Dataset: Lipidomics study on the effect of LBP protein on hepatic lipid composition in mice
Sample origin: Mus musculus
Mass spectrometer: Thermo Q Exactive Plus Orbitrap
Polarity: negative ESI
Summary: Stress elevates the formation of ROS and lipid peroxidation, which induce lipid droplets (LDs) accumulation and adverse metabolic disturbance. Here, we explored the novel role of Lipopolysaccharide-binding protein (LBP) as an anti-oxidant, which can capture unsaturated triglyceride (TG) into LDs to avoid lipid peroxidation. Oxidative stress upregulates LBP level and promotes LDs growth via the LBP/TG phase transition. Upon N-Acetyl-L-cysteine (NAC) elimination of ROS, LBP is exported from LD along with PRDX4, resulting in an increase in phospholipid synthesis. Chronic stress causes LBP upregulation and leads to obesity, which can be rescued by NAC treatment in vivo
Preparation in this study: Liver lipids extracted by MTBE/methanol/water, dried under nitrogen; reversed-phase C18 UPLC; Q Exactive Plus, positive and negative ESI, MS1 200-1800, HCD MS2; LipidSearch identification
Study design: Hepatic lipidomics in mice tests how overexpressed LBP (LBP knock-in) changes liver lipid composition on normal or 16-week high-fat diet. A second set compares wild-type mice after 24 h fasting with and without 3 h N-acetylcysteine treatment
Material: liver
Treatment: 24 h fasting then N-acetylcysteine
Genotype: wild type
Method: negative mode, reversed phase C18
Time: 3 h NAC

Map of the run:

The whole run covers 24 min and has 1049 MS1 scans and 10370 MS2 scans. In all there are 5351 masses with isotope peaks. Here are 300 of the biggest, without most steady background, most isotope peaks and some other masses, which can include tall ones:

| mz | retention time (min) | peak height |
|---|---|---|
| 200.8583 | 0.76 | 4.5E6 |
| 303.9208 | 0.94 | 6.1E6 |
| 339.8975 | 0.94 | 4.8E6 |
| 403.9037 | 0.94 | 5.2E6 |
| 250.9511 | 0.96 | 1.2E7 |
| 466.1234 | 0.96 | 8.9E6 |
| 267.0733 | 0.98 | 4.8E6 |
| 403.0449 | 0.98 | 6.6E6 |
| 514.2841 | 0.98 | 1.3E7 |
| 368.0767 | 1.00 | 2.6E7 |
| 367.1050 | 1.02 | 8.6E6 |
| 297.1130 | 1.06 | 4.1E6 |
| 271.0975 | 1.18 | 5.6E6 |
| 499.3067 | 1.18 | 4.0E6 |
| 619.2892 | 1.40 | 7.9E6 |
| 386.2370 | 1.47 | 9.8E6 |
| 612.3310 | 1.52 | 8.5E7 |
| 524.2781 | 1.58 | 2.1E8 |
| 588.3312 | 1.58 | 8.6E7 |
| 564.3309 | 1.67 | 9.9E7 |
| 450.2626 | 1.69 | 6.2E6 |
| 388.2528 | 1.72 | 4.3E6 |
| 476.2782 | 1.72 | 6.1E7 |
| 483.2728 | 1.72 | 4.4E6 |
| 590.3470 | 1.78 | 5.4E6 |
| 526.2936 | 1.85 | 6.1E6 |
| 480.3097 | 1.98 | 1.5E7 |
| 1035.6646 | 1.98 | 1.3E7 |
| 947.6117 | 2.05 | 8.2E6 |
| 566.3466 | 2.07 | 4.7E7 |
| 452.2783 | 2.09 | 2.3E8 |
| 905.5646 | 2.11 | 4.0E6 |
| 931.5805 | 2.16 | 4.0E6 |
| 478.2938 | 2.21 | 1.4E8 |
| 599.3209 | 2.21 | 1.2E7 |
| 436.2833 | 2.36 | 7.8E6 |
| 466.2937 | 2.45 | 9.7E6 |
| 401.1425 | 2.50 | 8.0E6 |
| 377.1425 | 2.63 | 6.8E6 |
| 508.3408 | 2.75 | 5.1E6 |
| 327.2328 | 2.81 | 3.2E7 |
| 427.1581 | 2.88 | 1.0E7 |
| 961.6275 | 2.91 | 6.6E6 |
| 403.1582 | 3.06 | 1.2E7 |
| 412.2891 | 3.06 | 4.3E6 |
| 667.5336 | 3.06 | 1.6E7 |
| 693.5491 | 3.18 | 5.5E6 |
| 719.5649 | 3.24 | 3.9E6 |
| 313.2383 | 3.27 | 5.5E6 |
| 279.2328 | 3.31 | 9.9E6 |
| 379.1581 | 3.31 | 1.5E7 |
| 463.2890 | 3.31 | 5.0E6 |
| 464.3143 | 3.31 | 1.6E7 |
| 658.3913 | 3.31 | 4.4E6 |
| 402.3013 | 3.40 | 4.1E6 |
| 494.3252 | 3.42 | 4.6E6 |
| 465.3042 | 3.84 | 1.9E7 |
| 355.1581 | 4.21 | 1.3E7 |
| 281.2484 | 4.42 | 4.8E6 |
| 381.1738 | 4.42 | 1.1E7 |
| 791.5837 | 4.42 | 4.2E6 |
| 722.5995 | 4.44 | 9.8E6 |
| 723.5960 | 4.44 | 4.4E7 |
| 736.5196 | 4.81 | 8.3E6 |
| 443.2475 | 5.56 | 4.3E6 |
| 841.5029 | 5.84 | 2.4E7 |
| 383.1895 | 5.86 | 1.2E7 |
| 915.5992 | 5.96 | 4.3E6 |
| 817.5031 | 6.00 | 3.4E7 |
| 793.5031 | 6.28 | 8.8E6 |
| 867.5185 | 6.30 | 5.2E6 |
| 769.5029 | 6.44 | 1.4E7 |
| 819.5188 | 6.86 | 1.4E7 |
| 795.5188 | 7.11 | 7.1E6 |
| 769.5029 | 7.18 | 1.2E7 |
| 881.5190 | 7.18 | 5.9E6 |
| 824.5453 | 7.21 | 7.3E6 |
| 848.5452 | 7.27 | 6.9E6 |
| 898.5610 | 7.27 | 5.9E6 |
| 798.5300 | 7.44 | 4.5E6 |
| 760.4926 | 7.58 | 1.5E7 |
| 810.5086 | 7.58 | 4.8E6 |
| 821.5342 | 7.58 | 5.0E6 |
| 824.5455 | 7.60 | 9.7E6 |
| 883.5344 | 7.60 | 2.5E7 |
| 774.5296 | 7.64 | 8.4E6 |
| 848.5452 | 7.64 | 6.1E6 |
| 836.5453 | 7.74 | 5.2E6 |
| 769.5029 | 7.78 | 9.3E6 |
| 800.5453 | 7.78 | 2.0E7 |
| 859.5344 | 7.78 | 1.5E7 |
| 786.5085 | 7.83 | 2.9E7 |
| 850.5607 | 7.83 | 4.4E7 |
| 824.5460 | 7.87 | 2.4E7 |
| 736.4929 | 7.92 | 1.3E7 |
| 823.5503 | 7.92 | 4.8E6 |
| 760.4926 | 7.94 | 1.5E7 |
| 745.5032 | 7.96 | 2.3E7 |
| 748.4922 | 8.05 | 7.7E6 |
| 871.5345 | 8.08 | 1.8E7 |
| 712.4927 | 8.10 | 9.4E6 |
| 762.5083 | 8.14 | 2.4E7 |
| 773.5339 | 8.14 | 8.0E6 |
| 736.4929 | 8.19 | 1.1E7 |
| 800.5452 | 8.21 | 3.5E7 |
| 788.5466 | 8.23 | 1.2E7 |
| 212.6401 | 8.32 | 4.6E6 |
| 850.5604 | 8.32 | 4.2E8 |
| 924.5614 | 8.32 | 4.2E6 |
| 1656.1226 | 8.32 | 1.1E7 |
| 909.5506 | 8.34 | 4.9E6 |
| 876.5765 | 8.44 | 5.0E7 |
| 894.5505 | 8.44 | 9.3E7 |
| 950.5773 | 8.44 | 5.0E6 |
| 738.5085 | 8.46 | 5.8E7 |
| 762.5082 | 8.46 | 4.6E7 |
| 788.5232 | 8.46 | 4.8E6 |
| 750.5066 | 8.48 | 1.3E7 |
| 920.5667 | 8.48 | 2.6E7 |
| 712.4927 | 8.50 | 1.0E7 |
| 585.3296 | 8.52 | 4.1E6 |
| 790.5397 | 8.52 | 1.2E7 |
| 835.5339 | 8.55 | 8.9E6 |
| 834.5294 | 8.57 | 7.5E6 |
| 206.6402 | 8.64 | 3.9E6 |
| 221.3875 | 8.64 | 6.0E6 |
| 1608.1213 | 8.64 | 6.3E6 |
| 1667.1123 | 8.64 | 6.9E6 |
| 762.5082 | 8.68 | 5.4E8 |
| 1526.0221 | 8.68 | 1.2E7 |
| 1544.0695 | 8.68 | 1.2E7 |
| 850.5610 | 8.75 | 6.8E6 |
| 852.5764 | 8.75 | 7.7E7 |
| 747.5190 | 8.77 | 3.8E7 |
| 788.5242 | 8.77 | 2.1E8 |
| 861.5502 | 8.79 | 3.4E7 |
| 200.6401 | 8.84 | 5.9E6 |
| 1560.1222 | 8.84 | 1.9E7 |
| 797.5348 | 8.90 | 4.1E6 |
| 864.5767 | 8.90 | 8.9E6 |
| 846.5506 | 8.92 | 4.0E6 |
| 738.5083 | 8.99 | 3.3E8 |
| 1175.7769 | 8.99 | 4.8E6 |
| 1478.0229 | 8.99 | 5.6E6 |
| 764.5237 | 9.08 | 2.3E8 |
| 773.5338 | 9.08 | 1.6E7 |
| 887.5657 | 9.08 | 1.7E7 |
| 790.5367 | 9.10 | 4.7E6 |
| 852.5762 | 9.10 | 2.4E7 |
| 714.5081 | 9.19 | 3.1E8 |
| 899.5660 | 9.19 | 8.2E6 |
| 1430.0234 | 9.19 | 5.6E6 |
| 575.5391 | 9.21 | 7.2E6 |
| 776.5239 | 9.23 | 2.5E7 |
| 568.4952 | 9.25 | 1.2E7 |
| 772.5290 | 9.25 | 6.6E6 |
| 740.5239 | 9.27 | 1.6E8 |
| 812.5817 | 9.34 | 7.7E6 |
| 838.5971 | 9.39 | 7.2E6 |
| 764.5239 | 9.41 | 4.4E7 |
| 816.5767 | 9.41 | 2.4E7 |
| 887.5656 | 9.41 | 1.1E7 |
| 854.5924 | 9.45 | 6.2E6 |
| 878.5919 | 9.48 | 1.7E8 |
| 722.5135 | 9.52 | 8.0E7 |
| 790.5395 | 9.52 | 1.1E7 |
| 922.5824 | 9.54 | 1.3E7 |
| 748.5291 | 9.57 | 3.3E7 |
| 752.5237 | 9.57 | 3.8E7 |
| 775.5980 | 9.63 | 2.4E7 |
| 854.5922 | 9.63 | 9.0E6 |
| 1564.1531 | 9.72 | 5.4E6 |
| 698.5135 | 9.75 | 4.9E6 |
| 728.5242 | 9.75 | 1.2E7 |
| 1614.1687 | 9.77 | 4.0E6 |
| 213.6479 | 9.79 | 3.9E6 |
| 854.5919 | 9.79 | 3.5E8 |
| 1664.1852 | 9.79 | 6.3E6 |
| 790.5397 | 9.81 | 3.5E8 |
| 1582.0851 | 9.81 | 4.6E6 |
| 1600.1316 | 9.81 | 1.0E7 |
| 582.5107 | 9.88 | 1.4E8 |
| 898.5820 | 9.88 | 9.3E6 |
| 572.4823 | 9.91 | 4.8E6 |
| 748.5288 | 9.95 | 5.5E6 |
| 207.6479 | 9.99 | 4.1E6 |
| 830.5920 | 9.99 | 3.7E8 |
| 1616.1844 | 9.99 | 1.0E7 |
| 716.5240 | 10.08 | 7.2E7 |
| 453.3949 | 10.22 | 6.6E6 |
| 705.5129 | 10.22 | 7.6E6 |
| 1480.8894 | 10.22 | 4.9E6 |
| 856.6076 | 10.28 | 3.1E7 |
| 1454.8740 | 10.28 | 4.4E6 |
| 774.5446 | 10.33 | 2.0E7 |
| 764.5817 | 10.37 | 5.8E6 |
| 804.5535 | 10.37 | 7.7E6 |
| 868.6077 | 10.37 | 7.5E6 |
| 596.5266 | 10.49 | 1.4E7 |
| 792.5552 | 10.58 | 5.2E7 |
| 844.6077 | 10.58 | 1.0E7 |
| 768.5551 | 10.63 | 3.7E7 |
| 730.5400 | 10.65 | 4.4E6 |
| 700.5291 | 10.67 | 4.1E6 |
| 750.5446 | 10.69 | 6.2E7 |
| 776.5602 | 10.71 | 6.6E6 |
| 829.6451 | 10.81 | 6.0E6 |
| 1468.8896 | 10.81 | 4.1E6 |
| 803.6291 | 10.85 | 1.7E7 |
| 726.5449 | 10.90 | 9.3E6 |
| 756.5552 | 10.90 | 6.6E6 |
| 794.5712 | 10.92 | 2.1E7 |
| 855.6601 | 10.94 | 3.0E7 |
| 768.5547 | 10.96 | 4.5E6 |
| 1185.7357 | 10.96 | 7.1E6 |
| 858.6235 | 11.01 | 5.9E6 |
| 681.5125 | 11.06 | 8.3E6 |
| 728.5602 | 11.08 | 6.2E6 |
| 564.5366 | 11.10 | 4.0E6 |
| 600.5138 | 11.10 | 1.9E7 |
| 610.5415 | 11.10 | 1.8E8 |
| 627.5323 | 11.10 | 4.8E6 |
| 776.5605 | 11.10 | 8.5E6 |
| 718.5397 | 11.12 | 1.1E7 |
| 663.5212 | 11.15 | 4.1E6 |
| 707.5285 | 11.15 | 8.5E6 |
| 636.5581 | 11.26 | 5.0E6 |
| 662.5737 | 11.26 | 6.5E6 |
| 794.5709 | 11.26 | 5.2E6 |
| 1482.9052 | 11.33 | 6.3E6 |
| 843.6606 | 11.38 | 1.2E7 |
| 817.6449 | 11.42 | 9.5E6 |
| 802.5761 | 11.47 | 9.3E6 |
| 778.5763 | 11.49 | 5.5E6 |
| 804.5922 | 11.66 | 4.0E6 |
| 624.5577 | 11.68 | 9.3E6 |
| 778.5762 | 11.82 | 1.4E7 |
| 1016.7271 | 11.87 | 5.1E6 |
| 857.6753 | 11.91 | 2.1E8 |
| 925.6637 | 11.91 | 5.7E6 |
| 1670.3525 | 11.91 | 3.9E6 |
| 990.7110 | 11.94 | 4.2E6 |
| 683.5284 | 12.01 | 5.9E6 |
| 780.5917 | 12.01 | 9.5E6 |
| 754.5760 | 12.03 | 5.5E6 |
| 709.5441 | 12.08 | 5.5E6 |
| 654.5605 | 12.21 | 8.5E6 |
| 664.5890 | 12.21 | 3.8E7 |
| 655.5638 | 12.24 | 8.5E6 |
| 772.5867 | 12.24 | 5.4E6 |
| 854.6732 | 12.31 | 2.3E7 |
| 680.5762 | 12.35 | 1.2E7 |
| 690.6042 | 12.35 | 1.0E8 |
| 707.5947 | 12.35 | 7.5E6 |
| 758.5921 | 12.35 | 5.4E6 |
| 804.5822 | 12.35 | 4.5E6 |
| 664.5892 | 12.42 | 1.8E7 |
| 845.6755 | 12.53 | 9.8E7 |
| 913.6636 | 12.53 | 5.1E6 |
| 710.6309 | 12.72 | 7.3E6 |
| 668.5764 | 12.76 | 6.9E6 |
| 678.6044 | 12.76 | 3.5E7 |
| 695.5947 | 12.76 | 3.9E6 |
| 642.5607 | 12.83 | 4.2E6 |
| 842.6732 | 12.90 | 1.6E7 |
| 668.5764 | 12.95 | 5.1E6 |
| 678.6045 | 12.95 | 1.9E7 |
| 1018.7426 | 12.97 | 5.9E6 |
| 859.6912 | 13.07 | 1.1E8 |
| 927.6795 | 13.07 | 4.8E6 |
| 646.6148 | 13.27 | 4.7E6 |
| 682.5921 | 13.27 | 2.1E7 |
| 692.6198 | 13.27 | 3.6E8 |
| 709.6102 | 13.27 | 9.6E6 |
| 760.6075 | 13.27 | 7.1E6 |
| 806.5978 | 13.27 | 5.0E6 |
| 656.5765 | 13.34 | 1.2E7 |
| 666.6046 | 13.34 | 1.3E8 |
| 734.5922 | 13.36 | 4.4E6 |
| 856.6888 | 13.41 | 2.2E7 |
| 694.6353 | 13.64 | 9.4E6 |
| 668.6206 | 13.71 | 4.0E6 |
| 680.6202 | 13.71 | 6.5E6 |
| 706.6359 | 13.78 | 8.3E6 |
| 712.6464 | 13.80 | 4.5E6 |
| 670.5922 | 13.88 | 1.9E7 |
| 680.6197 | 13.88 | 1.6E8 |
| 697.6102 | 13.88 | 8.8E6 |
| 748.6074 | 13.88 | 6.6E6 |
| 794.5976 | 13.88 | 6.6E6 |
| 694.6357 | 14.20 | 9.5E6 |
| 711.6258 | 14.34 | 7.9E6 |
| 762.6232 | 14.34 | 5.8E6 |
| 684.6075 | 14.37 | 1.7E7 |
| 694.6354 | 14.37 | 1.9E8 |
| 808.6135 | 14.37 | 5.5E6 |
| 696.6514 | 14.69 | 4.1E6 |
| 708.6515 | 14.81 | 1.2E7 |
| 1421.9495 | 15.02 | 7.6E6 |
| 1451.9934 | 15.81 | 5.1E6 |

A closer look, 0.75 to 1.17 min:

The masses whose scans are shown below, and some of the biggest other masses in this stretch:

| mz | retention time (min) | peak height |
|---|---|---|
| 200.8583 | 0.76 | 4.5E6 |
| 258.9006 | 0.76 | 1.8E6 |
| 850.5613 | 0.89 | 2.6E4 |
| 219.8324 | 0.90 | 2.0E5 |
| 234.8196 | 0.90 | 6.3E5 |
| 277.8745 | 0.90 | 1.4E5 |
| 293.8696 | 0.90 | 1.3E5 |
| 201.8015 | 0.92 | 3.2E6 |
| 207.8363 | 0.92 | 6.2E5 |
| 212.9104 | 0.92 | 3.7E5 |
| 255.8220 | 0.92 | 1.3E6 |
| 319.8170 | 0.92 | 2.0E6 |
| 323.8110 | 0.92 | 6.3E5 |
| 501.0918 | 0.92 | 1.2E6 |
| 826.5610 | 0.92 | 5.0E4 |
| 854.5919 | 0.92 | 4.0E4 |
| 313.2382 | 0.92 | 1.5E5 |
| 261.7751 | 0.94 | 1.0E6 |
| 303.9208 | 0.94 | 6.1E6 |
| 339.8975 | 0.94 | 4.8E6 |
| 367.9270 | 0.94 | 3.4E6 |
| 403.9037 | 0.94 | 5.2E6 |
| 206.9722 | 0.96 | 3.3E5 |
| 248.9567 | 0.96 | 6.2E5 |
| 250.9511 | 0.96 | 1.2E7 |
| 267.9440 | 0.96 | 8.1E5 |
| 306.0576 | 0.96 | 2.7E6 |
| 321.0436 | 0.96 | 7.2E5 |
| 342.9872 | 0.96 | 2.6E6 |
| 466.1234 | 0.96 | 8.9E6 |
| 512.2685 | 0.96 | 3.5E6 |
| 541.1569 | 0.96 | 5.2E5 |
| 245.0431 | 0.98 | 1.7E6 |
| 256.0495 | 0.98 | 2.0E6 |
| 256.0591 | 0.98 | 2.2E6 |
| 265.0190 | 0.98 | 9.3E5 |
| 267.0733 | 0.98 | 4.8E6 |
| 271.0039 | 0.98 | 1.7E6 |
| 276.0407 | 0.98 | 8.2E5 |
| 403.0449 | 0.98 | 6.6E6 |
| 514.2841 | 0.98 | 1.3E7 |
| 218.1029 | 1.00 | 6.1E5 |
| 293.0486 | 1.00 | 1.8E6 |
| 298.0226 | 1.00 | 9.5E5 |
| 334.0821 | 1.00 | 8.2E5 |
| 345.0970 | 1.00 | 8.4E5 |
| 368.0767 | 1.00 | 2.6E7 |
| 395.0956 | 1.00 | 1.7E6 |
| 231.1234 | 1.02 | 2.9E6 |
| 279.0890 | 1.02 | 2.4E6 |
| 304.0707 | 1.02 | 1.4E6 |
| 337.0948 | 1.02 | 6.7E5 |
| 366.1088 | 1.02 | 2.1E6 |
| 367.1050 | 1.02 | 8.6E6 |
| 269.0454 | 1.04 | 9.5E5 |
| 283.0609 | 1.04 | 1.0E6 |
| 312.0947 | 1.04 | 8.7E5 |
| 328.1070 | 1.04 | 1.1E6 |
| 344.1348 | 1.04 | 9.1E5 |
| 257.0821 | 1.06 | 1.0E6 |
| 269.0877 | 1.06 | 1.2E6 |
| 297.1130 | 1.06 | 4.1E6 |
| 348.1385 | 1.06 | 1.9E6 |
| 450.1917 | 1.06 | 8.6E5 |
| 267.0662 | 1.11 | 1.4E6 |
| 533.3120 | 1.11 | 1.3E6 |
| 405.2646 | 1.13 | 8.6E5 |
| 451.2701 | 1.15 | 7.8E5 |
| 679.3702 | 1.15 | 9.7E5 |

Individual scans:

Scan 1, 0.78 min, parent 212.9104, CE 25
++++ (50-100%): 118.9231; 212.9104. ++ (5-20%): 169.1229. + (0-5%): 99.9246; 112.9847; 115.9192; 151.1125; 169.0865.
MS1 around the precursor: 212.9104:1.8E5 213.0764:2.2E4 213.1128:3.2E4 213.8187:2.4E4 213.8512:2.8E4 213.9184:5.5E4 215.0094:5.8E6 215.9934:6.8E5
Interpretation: Likely inorganic or metal-containing ion. This scan alone may not settle the call. Estimated probability 0.78.

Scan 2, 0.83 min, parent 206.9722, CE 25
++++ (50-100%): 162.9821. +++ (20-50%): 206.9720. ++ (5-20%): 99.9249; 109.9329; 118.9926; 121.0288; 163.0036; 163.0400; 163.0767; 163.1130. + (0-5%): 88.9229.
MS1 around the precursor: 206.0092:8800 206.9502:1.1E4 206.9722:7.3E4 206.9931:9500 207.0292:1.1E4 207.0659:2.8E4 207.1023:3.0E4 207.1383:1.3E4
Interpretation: Likely inorganic or metal-containing ion. This scan alone may not settle the call. Estimated probability 0.78. The spectrum may be mixed.

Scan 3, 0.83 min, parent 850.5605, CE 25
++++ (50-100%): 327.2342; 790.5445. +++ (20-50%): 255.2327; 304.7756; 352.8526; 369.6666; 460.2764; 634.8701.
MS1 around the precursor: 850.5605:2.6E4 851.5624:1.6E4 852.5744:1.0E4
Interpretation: Tentative composition C47H81NO10P-.

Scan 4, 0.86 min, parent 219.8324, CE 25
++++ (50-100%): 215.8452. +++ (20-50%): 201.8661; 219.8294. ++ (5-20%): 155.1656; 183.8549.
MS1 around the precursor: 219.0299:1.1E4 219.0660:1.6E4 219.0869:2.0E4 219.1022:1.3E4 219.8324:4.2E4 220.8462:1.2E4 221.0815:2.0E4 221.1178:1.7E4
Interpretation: Likely inorganic or metal-containing ion. Estimated probability 0.80.

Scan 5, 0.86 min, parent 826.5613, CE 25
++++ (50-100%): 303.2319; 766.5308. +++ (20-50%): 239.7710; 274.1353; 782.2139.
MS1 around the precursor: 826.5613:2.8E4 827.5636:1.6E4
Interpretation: Tentative composition C45H81NO10P-. Some main peaks are unassigned, so the spectrum may be mixed.

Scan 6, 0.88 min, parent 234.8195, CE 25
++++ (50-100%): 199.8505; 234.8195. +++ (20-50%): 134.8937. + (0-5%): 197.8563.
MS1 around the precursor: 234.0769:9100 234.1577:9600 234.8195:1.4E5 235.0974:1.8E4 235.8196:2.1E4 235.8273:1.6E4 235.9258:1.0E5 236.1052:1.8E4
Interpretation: Likely inorganic or metal-containing ion. This scan alone may not settle the call. Estimated probability 0.78.

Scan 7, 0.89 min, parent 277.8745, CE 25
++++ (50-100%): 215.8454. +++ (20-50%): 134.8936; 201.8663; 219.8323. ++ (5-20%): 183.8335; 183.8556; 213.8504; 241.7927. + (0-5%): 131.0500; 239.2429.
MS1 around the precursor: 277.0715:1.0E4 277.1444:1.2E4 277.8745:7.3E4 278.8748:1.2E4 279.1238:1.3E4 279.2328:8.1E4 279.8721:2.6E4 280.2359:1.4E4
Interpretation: Likely inorganic or metal-containing ion. Estimated probability 0.80.

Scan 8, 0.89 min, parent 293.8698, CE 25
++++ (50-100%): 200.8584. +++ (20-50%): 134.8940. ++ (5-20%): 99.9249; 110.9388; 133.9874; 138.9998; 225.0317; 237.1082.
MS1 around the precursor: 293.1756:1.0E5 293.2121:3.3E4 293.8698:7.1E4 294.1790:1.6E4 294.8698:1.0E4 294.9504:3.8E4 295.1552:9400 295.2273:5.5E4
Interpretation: Likely inorganic or metal-containing ion. Estimated probability 0.80.

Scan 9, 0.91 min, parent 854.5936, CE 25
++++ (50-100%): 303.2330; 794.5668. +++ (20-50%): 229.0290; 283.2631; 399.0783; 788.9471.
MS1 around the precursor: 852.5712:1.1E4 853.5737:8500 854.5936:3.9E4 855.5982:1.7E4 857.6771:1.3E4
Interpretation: PC 18:0_20:4, C46H84NO8P, [M+HCOO]-; phosphatidylcholine by its class-specific fragments.
Peak formulas, by exact mass:
- 303.2330: C20H31O2-
- 283.2631: C18H35O2-

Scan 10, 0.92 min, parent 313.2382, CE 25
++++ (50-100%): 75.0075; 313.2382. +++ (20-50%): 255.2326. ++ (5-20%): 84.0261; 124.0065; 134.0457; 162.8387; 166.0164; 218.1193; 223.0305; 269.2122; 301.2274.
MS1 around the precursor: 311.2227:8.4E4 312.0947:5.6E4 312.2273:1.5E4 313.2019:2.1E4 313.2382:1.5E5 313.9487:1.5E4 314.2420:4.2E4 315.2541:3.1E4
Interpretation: Tentative composition C18H33O4-. This scan alone may not settle the call.

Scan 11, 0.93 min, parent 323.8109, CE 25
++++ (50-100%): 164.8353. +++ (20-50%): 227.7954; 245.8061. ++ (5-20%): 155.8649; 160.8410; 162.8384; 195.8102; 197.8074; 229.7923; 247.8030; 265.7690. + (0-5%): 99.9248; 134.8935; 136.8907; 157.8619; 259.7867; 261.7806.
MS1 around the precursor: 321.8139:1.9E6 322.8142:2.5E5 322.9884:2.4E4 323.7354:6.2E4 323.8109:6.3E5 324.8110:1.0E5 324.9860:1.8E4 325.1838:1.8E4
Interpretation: Likely inorganic or metal-containing ion. Estimated probability 0.80.

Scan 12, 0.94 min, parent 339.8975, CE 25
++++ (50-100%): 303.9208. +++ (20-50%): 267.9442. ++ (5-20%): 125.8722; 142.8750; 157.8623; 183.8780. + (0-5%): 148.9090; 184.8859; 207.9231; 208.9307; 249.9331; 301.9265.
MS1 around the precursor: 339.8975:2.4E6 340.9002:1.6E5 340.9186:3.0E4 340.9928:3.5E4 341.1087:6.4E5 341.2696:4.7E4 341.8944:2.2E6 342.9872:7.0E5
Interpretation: Likely inorganic or metal-containing ion. Estimated probability 0.80.

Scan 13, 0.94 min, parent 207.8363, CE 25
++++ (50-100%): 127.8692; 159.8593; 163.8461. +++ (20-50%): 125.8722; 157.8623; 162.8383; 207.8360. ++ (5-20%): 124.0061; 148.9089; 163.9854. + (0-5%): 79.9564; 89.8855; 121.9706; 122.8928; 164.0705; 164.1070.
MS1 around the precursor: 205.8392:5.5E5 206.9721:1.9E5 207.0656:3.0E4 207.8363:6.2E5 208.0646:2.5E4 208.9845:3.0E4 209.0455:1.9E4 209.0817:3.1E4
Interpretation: Likely inorganic or metal-containing ion. Estimated probability 0.80.

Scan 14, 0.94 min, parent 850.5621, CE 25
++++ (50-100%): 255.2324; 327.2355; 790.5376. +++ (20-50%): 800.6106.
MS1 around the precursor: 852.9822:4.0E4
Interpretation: Tentative composition C47H81NO10P-. Estimated probability 0.81. Likely class: Glycerophospholipids.
Peak formulas, by exact mass:
- 790.5376: C45H77NO8P-
- 255.2324: C16H31O2-

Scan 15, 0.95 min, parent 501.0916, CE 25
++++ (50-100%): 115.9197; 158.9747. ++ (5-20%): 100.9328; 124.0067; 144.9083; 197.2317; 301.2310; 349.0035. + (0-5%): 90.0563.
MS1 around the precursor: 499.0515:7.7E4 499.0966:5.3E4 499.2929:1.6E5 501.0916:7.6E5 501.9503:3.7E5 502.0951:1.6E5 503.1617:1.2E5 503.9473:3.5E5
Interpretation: Likely inorganic or metal-containing ion. Estimated probability 0.65.

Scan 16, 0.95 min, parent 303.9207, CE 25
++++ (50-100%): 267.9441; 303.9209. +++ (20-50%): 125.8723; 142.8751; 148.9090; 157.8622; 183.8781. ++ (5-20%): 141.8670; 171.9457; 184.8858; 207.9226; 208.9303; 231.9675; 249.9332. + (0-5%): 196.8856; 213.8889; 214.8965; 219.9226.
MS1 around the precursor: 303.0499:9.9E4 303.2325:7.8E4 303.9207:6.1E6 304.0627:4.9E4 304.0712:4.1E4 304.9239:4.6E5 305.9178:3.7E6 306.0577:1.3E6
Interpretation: Likely inorganic or metal-containing ion. Estimated probability 0.80.

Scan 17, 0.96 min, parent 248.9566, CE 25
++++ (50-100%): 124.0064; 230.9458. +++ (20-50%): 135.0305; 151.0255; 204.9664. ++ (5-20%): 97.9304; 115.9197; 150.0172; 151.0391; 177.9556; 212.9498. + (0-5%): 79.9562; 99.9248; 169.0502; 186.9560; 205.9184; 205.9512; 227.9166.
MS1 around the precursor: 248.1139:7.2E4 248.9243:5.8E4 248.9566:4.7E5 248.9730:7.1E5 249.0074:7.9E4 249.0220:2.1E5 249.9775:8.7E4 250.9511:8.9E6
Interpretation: Precursor loses H2O to 230.9458, CO2 to 204.9664. The spectrum may be mixed.

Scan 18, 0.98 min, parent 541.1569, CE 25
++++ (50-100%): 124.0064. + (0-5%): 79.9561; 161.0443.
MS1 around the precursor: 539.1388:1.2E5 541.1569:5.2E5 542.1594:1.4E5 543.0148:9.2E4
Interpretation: Unassigned.

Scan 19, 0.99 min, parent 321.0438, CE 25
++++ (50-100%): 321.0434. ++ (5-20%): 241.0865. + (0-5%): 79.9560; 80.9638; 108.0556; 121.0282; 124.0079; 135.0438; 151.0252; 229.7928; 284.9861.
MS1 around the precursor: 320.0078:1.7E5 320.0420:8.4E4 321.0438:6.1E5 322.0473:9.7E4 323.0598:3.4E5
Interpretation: Precursor loses SO3 to 241.0865. Ranked ion formulas (unconfirmed): C15H13O6S- 0.22.

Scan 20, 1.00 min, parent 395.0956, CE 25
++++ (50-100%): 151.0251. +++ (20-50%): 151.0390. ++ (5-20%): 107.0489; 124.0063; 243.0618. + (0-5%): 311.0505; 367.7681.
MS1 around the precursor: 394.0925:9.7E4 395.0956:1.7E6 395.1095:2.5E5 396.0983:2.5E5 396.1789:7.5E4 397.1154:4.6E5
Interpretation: Unassigned.

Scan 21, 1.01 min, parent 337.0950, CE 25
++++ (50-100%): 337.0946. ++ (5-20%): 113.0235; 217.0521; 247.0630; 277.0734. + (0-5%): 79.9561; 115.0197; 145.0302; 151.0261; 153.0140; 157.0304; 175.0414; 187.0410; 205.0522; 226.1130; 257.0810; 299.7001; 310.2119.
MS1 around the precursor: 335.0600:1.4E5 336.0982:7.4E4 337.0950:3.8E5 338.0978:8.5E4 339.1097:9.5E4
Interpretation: Precursor loses C2H4O2 to 277.0734, C5H8O4 to 205.0522, C6H10O5 to 175.0414, C6H12O6 to 157.0304.

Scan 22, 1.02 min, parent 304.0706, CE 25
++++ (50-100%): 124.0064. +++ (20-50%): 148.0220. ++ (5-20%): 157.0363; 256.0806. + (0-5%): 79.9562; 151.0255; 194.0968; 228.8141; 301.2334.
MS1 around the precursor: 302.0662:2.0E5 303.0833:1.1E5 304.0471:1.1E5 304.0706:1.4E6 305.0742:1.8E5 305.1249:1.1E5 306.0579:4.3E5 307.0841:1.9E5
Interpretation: Precursor loses C6H12O6 to 124.0064. Ranked ion formulas (unconfirmed): C10H15N3O6P- 0.41.

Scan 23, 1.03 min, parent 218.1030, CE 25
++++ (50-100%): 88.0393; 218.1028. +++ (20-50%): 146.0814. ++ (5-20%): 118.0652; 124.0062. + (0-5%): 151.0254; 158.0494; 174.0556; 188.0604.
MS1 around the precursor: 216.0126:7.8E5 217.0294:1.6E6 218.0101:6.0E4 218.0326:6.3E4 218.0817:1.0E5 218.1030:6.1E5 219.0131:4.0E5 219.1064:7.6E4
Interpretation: Tentative composition C9H16NO5-. This scan alone may not settle the call.

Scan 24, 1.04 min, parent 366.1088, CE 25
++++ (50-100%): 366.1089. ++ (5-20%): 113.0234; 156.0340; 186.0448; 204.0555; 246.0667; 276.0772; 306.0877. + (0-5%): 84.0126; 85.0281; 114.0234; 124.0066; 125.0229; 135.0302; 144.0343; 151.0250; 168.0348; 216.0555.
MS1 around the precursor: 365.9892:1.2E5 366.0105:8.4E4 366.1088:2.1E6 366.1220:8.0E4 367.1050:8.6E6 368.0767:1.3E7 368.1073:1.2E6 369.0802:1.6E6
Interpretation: Precursor loses C2H4O2 to 306.0877, C6H10O5 to 204.0555, C6H12O6 to 186.0448.

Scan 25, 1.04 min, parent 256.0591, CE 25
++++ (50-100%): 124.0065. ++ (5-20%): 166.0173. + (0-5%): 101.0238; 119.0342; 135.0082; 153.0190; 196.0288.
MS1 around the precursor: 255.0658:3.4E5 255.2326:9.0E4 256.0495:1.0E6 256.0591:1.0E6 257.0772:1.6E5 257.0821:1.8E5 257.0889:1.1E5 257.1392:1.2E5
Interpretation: Tentative composition C8H15ClNO6-. Some main peaks are unassigned, so the spectrum may be mixed. The spectrum may be mixed.

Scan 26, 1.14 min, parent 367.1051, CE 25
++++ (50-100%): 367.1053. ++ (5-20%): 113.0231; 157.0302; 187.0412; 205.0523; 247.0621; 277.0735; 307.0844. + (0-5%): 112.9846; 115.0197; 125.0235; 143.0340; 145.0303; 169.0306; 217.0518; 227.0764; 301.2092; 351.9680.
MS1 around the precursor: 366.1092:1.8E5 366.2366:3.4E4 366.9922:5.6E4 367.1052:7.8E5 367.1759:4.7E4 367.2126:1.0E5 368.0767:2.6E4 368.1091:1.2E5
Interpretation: Precursor loses C2H4O2 to 307.0844, C6H10O5 to 205.0523, C6H12O6 to 187.0412.

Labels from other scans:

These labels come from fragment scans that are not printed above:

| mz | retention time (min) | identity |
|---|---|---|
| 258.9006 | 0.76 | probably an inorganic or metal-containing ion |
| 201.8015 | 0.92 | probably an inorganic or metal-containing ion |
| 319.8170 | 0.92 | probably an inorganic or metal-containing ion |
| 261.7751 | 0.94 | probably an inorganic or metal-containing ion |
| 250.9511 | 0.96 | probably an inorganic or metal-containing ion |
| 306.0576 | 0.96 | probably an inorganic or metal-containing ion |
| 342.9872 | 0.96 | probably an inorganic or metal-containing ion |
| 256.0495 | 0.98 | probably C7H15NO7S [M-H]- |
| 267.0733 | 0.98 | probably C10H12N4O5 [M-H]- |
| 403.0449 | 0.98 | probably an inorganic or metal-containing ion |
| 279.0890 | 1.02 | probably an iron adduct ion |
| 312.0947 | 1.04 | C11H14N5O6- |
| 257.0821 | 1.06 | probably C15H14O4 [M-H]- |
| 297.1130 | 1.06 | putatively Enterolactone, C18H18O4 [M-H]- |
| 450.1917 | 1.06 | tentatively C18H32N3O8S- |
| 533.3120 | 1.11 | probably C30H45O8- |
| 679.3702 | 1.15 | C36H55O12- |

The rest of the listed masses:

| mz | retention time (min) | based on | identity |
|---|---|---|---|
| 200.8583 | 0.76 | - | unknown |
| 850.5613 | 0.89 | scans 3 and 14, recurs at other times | tentatively C47H81NO10P- (perhaps background, or a peak's tail) |
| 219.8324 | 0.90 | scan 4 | probably an inorganic or metal-containing ion |
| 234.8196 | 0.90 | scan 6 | probably an inorganic or metal-containing ion |
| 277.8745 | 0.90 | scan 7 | probably an inorganic or metal-containing ion |
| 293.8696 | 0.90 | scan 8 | probably an inorganic or metal-containing ion |
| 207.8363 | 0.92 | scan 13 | probably an inorganic or metal-containing ion |
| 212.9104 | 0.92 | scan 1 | probably an inorganic or metal-containing ion |
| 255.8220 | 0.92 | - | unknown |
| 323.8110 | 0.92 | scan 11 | probably an inorganic or metal-containing ion |
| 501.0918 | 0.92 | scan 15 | probably an inorganic or metal-containing ion |
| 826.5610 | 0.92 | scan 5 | tentatively C45H81NO10P- (the spectrum may be mixed) |
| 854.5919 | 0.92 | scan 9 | PC 18:0_20:4, C46H84NO8P [M+HCOO]- |
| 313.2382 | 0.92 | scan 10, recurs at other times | tentatively C18H33O4- (perhaps background, or a peak's tail) |
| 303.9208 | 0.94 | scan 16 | probably an inorganic or metal-containing ion |
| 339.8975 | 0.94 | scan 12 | probably an inorganic or metal-containing ion |
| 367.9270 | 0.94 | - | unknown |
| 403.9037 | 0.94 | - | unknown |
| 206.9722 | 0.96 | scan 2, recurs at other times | probably an inorganic or metal-containing ion (perhaps background, or a peak's tail) |
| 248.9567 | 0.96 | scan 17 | unknown |
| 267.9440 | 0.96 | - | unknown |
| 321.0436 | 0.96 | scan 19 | unknown |
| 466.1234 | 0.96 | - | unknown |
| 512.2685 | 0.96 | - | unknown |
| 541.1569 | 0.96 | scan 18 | unknown |
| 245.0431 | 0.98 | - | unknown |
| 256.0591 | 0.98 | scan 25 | tentatively C8H15ClNO6- (the spectrum may be mixed) |
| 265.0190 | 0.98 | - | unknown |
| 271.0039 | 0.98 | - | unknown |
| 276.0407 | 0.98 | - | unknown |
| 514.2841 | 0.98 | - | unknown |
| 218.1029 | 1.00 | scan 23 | tentatively C9H16NO5- |
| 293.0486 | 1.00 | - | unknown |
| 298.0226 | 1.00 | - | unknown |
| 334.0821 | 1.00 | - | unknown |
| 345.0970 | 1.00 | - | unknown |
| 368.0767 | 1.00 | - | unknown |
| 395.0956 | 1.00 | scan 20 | unknown |
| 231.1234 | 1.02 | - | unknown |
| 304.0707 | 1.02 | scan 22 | unknown |
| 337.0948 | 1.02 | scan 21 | unknown |
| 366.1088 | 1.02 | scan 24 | unknown |
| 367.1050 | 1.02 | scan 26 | unknown |
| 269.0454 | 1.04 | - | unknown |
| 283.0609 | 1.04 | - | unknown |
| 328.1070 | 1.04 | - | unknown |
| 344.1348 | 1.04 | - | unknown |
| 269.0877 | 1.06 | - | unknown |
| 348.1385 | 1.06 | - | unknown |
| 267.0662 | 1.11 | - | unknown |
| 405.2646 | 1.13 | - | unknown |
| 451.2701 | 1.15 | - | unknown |